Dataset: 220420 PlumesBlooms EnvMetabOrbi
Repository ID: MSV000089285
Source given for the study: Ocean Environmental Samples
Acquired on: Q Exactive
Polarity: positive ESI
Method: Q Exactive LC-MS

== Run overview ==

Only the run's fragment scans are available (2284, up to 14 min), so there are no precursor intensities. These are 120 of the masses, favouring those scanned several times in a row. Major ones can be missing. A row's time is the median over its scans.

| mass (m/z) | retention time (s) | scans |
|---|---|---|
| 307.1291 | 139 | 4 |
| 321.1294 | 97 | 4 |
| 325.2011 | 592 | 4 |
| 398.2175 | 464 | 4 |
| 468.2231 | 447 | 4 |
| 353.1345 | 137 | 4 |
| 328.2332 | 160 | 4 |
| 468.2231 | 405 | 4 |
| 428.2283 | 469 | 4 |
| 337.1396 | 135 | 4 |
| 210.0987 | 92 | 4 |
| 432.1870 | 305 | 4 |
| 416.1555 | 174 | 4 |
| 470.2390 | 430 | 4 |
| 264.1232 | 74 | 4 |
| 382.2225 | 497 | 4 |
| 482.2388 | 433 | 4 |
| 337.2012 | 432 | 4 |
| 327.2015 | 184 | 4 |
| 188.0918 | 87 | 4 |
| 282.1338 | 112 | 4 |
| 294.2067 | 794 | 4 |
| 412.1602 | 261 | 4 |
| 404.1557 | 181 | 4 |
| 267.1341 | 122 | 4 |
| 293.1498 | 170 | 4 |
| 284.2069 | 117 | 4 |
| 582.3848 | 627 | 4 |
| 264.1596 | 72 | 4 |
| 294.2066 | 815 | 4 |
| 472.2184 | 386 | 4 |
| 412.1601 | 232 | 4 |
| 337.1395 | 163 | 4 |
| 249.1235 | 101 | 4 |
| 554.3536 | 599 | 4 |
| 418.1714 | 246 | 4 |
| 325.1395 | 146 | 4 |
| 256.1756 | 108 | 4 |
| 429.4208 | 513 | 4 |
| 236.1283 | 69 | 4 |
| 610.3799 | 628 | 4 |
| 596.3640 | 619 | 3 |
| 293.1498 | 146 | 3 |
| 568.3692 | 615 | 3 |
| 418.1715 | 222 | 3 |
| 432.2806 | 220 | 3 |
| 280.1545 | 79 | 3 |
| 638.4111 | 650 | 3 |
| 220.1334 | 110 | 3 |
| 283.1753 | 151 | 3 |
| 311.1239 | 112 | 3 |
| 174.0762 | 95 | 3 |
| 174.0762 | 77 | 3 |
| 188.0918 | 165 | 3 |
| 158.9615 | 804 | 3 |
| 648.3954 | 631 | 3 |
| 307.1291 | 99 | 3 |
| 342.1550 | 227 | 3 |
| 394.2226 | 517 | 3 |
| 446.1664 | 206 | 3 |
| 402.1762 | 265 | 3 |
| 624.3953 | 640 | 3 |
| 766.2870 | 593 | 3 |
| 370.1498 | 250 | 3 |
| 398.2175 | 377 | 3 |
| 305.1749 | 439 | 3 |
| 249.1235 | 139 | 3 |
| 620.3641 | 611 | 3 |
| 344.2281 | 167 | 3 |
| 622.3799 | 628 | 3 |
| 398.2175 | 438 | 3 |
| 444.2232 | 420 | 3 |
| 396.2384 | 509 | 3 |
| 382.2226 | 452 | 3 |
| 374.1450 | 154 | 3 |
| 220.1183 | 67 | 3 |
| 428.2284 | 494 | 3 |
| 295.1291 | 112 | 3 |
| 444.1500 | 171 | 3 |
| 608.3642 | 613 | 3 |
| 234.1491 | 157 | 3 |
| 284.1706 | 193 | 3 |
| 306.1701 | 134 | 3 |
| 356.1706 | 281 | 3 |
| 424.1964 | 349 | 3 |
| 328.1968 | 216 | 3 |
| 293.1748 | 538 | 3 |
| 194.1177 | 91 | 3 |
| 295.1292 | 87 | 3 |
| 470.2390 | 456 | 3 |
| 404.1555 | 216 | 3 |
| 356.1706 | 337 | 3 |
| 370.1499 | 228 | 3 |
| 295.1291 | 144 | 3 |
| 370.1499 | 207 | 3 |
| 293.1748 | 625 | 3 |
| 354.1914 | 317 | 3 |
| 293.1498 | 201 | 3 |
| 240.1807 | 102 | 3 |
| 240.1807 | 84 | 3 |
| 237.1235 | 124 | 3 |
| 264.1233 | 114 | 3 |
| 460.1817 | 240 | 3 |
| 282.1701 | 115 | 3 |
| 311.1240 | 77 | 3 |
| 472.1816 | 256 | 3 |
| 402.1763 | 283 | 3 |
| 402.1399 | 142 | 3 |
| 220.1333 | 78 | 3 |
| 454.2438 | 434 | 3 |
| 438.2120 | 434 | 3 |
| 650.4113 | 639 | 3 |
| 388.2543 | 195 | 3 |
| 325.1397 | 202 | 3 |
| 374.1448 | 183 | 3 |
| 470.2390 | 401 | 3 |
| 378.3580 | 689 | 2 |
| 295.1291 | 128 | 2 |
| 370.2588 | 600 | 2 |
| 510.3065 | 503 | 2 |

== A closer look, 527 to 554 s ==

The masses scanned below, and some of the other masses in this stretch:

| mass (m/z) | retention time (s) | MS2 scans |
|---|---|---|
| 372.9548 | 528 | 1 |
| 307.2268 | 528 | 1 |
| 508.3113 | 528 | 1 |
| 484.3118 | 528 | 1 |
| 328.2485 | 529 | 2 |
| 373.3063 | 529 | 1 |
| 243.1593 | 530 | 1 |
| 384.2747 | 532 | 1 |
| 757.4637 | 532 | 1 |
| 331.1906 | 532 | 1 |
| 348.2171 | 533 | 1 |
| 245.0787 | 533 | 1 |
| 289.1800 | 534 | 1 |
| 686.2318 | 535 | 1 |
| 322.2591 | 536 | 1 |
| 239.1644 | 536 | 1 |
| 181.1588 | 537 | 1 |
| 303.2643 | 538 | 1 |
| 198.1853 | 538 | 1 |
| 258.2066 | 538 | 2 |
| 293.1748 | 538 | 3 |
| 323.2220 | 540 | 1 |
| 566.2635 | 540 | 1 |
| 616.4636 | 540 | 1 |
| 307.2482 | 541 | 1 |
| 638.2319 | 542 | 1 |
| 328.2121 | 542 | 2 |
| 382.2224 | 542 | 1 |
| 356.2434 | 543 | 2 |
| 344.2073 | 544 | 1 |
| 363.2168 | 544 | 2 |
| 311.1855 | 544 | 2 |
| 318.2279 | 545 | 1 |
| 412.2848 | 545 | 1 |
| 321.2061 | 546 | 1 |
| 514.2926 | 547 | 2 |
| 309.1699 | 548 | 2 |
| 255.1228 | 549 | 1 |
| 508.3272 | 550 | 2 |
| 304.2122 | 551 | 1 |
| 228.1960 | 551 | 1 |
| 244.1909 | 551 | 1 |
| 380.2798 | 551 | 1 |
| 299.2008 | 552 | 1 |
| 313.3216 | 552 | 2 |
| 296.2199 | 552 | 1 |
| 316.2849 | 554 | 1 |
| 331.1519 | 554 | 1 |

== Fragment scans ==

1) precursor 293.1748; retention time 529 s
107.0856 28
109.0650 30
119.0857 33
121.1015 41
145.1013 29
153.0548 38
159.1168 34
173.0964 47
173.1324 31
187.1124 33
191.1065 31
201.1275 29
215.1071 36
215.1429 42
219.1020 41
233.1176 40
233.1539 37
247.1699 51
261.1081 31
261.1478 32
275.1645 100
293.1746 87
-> Ion formula C17H25O4+; adduct and structure open.
Fragment ions:
  107.0856 C8H11+
  109.0650 C7H9O+
  119.0857 C9H11+
  121.1015 C9H13+
  145.1013 C11H13+
  153.0548 C8H9O3+
  159.1168 C12H15+
  173.0964 C12H13O+
  173.1324 C13H17+
  187.1124 C13H15O+
  191.1065 C12H15O2+
  201.1275 C14H17O+ loss of C3H8O3
  215.1071 C14H15O2+
  215.1429 C15H19O+ loss of C2H6O3
  219.1020 C13H15O3+ loss of C4H10O
  233.1176 C14H17O3+ loss of C3H8O
  233.1539 C15H21O2+ loss of C2H4O2
  247.1699 C16H23O2+ loss of CH2O2
  261.1478 C16H21O3+ loss of CH4O
  275.1645 C17H23O3+ loss of H2O
  293.1746 precursor

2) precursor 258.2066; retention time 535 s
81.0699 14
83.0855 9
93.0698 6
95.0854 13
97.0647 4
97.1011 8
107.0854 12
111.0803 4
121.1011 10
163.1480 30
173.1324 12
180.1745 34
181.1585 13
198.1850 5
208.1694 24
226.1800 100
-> Ion formula C14H28NO3+; adduct and structure open. Class: Fatty Acyls.
Fragment ions:
  81.0699 C6H9+
  83.0855 C6H11+
  93.0698 C7H9+
  95.0854 C7H11+
  97.0647 C6H9O+
  97.1011 C7H13+
  107.0854 C8H11+
  111.0803 C7H11O+
  121.1011 C9H13+
  163.1480 C12H19+
  173.1324 C13H17+
  180.1745 C12H22N+ loss of C2H6O3
  181.1585 C12H21O+ loss of C2H7NO2
  198.1850 C12H24NO+ loss of C2H4O2
  208.1694 C13H22NO+
  226.1800 C13H24NO2+ loss of CH4O

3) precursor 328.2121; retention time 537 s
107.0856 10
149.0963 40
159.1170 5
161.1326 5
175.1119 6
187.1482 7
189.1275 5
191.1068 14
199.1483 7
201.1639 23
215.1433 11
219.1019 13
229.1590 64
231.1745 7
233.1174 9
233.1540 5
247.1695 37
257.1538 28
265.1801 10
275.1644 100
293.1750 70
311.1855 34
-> Likely formula C17H26O5 ([M+NH4]+, ion C17H30NO5+).
Fragment ions:
  107.0856 C8H11+
  149.0963 C10H13O+
  159.1170 C12H15+
  161.1326 C12H17+
  175.1119 C12H15O+
  187.1482 C14H19+
  199.1483 C15H19+
  201.1639 C15H21+
  215.1433 C15H19O+
  229.1590 C16H21O+
  231.1745 C16H23O+
  233.1174 C14H17O3+
  233.1540 C15H21O2+
  247.1695 C16H23O2+
  257.1538 C17H21O2+
  265.1801 C16H25O3+ loss of CH5NO2
  275.1644 C17H23O3+ loss of 2 H2O + NH3
  293.1750 C17H25O4+ loss of H2O + NH3
  311.1855 C17H27O5+ loss of NH3

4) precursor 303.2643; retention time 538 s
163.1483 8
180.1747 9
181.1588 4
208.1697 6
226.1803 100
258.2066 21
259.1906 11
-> Tentative composition C16H35N2O3+.
Fragment ions:
  163.1483 C12H19+
  208.1697 C13H22NO+
  226.1803 C13H24NO2+
  258.2066 C14H28NO3+ loss of C2H7N

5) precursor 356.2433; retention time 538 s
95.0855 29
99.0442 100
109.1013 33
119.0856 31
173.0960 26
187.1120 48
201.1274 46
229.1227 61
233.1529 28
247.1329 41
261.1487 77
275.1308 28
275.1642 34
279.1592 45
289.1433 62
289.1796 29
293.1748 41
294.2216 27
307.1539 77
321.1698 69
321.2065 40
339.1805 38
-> Tentative composition C19H34NO5+.
Fragment ions:
  95.0855 C7H11+
  99.0442 C5H7O2+
  109.1013 C8H13+
  119.0856 C9H11+
  173.0960 C12H13O+
  187.1120 C13H15O+
  261.1487 C16H21O3+
  275.1642 C17H23O3+
  279.1592 C16H23O4+
  289.1796 C18H25O3+
  293.1748 C17H25O4+
  321.2065 C19H29O4+ loss of H2O + NH3

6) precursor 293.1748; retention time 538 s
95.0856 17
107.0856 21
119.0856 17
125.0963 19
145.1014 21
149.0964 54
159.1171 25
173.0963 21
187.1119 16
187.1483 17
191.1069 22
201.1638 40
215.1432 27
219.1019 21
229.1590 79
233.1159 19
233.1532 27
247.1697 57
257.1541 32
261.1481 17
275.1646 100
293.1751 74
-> Elutes with scan 3, and together they fit one molecule, C17H26O5, as [M+NH4]+ there and [M+H-H2O]+ here. The ion is then C17H25O4+.
Fragment ions:
  95.0856 C7H11+
  107.0856 C8H11+
  119.0856 C9H11+
  125.0963 C8H13O+
  145.1014 C11H13+
  149.0964 C10H13O+
  159.1171 C12H15+
  173.0963 C12H13O+
  187.1119 C13H15O+
  187.1483 C14H19+
  191.1069 C12H15O2+
  201.1638 C15H21+ loss of C2H4O4
  215.1432 C15H19O+ loss of C2H6O3
  219.1019 C13H15O3+ loss of C4H10O
  229.1590 C16H21O+ loss of CH2O2 + H2O
  233.1532 C15H21O2+ loss of C2H4O2
  247.1697 C16H23O2+ loss of CH2O2
  257.1541 C17H21O2+ loss of 2 H2O
  261.1481 C16H21O3+ loss of CH4O
  275.1646 C17H23O3+ loss of H2O
  293.1751 precursor

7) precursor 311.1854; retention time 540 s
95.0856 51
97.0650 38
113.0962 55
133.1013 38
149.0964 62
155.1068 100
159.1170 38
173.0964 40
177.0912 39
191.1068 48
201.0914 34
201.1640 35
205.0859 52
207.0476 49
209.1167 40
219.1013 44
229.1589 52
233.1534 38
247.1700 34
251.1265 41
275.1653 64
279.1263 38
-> Comes out with scan 3, and together they fit one molecule, C17H26O5, as [M+NH4]+ there and [M+H]+ here. The ion is then C17H27O5+.
Fragment ions:
  95.0856 C7H11+
  97.0650 C6H9O+
  113.0962 C7H13O+
  133.1013 C10H13+
  149.0964 C10H13O+
  155.1068 C9H15O2+
  159.1170 C12H15+
  177.0912 C11H13O2+
  191.1068 C12H15O2+
  201.1640 C15H21+
  209.1167 C12H17O3+
  229.1589 C16H21O+
  233.1534 C15H21O2+ loss of C2H6O3
  247.1700 C16H23O2+ loss of CH2O2 + H2O
  275.1653 C17H23O3+ loss of 2 H2O
Possible structures for C17H26O5 [M+H]+ (probability):
  CC1CCC2(C)C(C)C(=O)OC3OC4(C)CCC1(C)C32OO4: 0.08
  CC(C)C1CC2CC(=O)OC3OC4(C)CCC(C1C)C23OO4: 0.06
  CCCC1C(=O)OC2OC3(C)CCC4C(C)CCC1C24OO3: 0.04
  CC(C)C1C(=O)OC2OC3(C)CCC4C(C)CCC1C24OO3: 0.03
  CCCCC12CCC3C(C)CCC4CC(=O)OC(O1)C43OO2: 0.03
  none of these: 0.76

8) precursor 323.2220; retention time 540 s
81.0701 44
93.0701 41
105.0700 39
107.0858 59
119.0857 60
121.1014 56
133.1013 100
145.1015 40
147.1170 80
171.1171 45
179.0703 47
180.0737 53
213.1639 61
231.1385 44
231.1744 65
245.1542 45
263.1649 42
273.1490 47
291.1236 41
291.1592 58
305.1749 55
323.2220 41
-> Tentatively the lipid MG 16:4 (C19H30O4, [M+H]+).
Fragment ions:
  81.0701 C6H9+
  93.0701 C7H9+
  105.0700 C8H9+
  107.0858 C8H11+
  119.0857 C9H11+
  121.1014 C9H13+
  133.1013 C10H13+
  145.1015 C11H13+
  147.1170 C11H15+
  171.1171 C13H15+
  179.0703 C10H11O3+
  213.1639 C16H21+
  231.1744 C16H23O+ loss of C3H8O3
  245.1542 C16H21O2+
  263.1649 C16H23O3+ loss of C3H8O
  323.2220 precursor

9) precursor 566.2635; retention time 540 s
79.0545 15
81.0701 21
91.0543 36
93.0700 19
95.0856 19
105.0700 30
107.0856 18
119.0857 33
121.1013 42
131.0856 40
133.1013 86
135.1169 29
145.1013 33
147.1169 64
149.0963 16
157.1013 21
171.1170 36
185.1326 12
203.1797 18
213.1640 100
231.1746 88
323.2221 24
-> Tentatively the lipid SQMG 16:4 (C25H40O11S, [M+NH4]+).
Fragment ions:
  79.0545 C6H7+
  81.0701 C6H9+
  91.0543 C7H7+
  93.0700 C7H9+
  95.0856 C7H11+
  105.0700 C8H9+
  107.0856 C8H11+
  119.0857 C9H11+
  121.1013 C9H13+
  131.0856 C10H11+
  133.1013 C10H13+
  135.1169 C10H15+
  145.1013 C11H13+
  147.1169 C11H15+
  149.0963 C10H13O+
  157.1013 C12H13+
  171.1170 C13H15+
  185.1326 C14H17+
  203.1797 C15H23+
  213.1640 C16H21+
  231.1746 C16H23O+
  323.2221 C19H31O4+

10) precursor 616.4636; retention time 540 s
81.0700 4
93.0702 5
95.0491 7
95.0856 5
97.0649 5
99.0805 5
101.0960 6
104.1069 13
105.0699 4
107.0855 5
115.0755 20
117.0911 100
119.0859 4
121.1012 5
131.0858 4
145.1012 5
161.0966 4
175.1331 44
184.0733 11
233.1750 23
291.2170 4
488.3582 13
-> [M+NH4]+ of C30H62O11; probably PPG (10), CC(O)COC(C)COC(C)COC(C)COC(C)COC(C)COC(C)COC(C)COC(C)COC(C)CO or a near isomer. Class: Organooxygen compounds.
Fragment ions:
  81.0700 C6H9+
  93.0702 C7H9+
  95.0491 C6H7O+
  95.0856 C7H11+
  97.0649 C6H9O+
  99.0805 C6H11O+
  101.0960 C6H13O+
  105.0699 C8H9+
  107.0855 C8H11+
  115.0755 C6H11O2+
  117.0911 C6H13O2+
  119.0859 C9H11+
  121.1012 C9H13+
  131.0858 C10H11+
  145.1012 C11H13+
  161.0966 C11H13O+
  175.1331 C9H19O3+
  233.1750 C12H25O4+
  291.2170 C15H31O5+
Possible structures for C30H62O11 [M+NH4]+ (probability):
  PPG (10), CC(O)COC(C)COC(C)COC(C)COC(C)COC(C)COC(C)COC(C)COC(C)COC(C)CO: 0.41
  none of these: 0.59

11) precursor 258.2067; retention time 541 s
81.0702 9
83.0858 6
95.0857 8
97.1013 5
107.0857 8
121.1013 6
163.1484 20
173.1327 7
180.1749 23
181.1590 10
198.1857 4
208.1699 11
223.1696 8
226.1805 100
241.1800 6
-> Ion formula C14H28NO3+; adduct and structure open. Class: Fatty Acyls.
Fragment ions:
  81.0702 C6H9+
  83.0858 C6H11+
  95.0857 C7H11+
  97.1013 C7H13+
  107.0857 C8H11+
  121.1013 C9H13+
  163.1484 C12H19+
  173.1327 C13H17+
  180.1749 C12H22N+ loss of C2H6O3
  181.1590 C12H21O+ loss of C2H7NO2
  198.1857 C12H24NO+ loss of C2H4O2
  208.1699 C13H22NO+
  223.1696 C14H23O2+ loss of H2O + NH3
  226.1805 C13H24NO2+ loss of CH4O
  241.1800 C14H25O3+ loss of NH3

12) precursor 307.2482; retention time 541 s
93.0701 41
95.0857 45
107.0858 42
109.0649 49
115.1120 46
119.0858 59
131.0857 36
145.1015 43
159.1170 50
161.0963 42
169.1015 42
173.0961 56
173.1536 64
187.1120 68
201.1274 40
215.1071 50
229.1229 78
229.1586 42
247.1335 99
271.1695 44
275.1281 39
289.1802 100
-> Likely formula C16H34O5 ([M+H]+, ion C16H35O5+).

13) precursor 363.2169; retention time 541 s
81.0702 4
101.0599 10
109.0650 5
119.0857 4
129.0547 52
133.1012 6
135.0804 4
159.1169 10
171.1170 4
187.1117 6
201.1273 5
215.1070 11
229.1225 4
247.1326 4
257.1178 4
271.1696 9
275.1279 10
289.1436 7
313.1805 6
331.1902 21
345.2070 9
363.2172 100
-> Likely formula C21H30O5 ([M+H]+, ion C21H31O5+).
Fragment ions:
  81.0702 C6H9+
  101.0599 C5H9O2+
  109.0650 C7H9O+
  119.0857 C9H11+
  129.0547 C6H9O3+
  133.1012 C10H13+
  135.0804 C9H11O+
  159.1169 C12H15+
  171.1170 C13H15+
  187.1117 C13H15O+
  201.1273 C14H17O+
  215.1070 C14H15O2+
  229.1225 C15H17O2+
  247.1326 C15H19O3+
  271.1696 C18H23O2+ loss of C3H8O3
  275.1279 C16H19O4+ loss of C5H12O
  289.1436 C17H21O4+ loss of C4H10O
  313.1805 C20H25O3+
  331.1902 C20H27O4+ loss of CH4O
  345.2070 C21H29O4+ loss of H2O
  363.2172 precursor

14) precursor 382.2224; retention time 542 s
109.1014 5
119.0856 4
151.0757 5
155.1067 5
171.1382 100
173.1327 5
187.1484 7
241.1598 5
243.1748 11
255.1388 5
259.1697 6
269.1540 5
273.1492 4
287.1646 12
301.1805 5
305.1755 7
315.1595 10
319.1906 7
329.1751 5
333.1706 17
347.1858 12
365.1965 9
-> Likely formula C20H28O6 ([M+NH4]+, ion C20H32NO6+).
Fragment ions:
  109.1014 C8H13+
  119.0856 C9H11+
  151.0757 C9H11O2+
  155.1067 C9H15O2+
  171.1382 C10H19O2+
  173.1327 C13H17+
  187.1484 C14H19+
  241.1598 C17H21O+
  243.1748 C17H23O+
  255.1388 C17H19O2+
  259.1697 C17H23O2+
  269.1540 C18H21O2+
  273.1492 C17H21O3+
  287.1646 C18H23O3+
  301.1805 C19H25O3+
  305.1755 C18H25O4+ loss of C2H7NO2
  315.1595 C19H23O4+
  319.1906 C19H27O4+ loss of CH5NO2
  329.1751 C20H25O4+ loss of 2 H2O + NH3
  333.1706 C19H25O5+
  347.1858 C20H27O5+ loss of H2O + NH3
  365.1965 C20H29O6+ loss of NH3

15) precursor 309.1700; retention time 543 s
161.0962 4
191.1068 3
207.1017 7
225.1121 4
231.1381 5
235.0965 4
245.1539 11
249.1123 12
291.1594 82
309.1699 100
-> Likely formula C17H24O5 ([M+H]+, ion C17H25O5+).
Fragment ions:
  161.0962 C11H13O+
  191.1068 C12H15O2+
  207.1017 C12H15O3+
  225.1121 C12H17O4+ loss of C5H8O
  231.1381 C15H19O2+ loss of C2H6O3
  235.0965 C13H15O4+ loss of C4H10O
  245.1539 C16H21O2+ loss of CH2O2 + H2O
  249.1123 C14H17O4+ loss of C3H8O
  291.1594 C17H23O4+ loss of H2O
  309.1699 precursor

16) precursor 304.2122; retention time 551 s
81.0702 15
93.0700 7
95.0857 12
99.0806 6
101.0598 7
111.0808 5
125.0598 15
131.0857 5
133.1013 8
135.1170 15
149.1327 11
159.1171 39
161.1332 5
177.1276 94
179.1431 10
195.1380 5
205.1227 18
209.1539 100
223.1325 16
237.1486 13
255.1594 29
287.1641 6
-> Ion formula C15H30NO5+; adduct and structure open.
Fragment ions:
  81.0702 C6H9+
  93.0700 C7H9+
  95.0857 C7H11+
  99.0806 C6H11O+
  101.0598 C5H9O2+
  111.0808 C7H11O+
  125.0598 C7H9O2+
  131.0857 C10H11+
  133.1013 C10H13+
  135.1170 C10H15+
  149.1327 C11H17+
  159.1171 C12H15+
  161.1332 C12H17+
  177.1276 C12H17O+
  179.1431 C12H19O+
  195.1380 C12H19O2+
  205.1227 C13H17O2+
  209.1539 C13H21O2+
  223.1325 C13H19O3+
  237.1486 C14H21O3+
  255.1594 C14H23O4+

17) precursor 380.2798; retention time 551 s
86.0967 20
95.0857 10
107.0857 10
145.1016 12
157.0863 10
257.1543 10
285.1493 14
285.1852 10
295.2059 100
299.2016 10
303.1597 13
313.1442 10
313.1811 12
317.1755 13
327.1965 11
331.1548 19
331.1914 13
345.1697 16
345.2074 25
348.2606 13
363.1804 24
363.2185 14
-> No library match. Candidate ion formulas, none certain: C22H38NO4+ 0.10. Small ions: 157.0863 C8H13O3+, 145.1016 C11H13+, 107.0857 C8H11+, 95.0857 C7H11+, 86.0967 C5H12N+.

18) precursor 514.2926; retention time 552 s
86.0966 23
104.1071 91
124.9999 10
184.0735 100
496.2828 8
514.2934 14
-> LPC 18:5, C26H44NO7P, [M+H]+; lysophosphatidylcholine by its class-specific fragments. Double-bond position and branching are not determined.
Fragment ions:
  86.0966 C5H12N+
  104.1071 C5H14NO+
  124.9999 C2H6O4P+
  184.0735 C5H15NO4P+
  496.2828 C26H43NO6P+ loss of H2O
  514.2934 precursor

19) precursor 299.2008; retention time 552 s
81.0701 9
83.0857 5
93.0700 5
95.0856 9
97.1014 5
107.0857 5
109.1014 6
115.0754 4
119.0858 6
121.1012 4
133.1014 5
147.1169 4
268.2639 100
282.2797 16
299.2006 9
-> Ion formula C20H27O2+; adduct and structure open. Some main peaks are unassigned, so the spectrum may be mixed.

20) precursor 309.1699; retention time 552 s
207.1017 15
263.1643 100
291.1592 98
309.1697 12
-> Likely formula C17H24O5 ([M+H]+, ion C17H25O5+).
Fragment ions:
  207.1017 C12H15O3+
  263.1643 C16H23O3+ loss of CH2O2
  291.1592 C17H23O4+ loss of H2O
  309.1697 precursor

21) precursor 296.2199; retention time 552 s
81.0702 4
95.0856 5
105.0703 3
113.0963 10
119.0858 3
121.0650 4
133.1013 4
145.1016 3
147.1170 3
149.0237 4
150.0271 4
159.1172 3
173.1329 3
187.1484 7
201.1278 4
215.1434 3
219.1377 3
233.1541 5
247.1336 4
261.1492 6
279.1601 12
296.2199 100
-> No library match. No formula scored well. Small ions: 113.0963 C7H13O+, 95.0856 C7H11+, 81.0702 C6H9+.

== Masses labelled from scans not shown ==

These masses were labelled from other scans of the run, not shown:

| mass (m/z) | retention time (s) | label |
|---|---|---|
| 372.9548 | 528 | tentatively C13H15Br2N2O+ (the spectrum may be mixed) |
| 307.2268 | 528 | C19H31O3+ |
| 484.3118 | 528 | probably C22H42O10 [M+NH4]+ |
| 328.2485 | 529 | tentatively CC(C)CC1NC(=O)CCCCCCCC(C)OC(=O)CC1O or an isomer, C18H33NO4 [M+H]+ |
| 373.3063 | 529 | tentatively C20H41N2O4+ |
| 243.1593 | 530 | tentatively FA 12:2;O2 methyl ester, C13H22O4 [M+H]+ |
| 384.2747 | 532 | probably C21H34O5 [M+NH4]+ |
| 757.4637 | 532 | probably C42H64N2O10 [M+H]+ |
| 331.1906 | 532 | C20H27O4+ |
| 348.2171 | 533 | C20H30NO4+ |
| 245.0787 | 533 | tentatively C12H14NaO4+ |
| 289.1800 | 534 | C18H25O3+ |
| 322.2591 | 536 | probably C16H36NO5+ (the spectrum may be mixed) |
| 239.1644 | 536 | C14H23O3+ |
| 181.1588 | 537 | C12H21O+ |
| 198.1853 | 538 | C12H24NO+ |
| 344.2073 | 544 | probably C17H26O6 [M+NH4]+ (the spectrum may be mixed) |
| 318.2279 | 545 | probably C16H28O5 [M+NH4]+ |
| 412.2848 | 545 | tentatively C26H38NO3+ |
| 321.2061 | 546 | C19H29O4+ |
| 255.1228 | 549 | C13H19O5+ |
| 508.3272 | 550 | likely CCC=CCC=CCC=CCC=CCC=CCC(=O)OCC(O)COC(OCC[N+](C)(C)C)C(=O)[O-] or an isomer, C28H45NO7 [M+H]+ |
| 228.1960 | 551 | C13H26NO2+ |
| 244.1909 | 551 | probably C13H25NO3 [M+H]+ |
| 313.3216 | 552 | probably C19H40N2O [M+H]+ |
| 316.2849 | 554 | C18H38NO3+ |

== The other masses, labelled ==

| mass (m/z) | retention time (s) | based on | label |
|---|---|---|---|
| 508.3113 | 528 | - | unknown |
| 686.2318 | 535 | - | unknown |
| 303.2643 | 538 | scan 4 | tentatively C16H35N2O3+ |
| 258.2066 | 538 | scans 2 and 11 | C14H28NO3+ |
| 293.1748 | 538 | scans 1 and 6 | C17H25O4+ |
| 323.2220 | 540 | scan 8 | tentatively MG 16:4, C19H30O4 [M+H]+ |
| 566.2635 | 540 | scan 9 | tentatively SQMG 16:4, C25H40O11S [M+NH4]+ |
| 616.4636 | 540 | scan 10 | likely PPG (10) or an isomer, C30H62O11 [M+NH4]+, usually a lab contaminant |
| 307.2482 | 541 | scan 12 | probably C16H34O5 [M+H]+ |
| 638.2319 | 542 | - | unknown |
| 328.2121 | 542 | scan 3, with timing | probably [M+NH4]+ of the molecule that gives 311.1855 (C17H26O5) |
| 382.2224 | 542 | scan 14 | probably C20H28O6 [M+NH4]+ |
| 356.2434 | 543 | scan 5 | tentatively C19H34NO5+ |
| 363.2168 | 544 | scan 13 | probably C21H30O5 [M+H]+ |
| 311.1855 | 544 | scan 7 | probably C17H26O5 [M+H]+ |
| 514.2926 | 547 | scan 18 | LPC 18:5, C26H44NO7P [M+H]+ |
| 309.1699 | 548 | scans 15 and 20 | probably C17H24O5 [M+H]+ |
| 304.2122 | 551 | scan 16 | C15H30NO5+ |
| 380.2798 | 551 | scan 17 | unknown |
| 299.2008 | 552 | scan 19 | probably C20H27O2+ (the spectrum may be mixed) |
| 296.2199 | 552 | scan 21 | unknown |
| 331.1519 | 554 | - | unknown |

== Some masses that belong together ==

- At 544 s, 2 masses probably come from one molecule, C17H26O5: 311.1855 [M+H]+ and 328.2121 [M+NH4]+.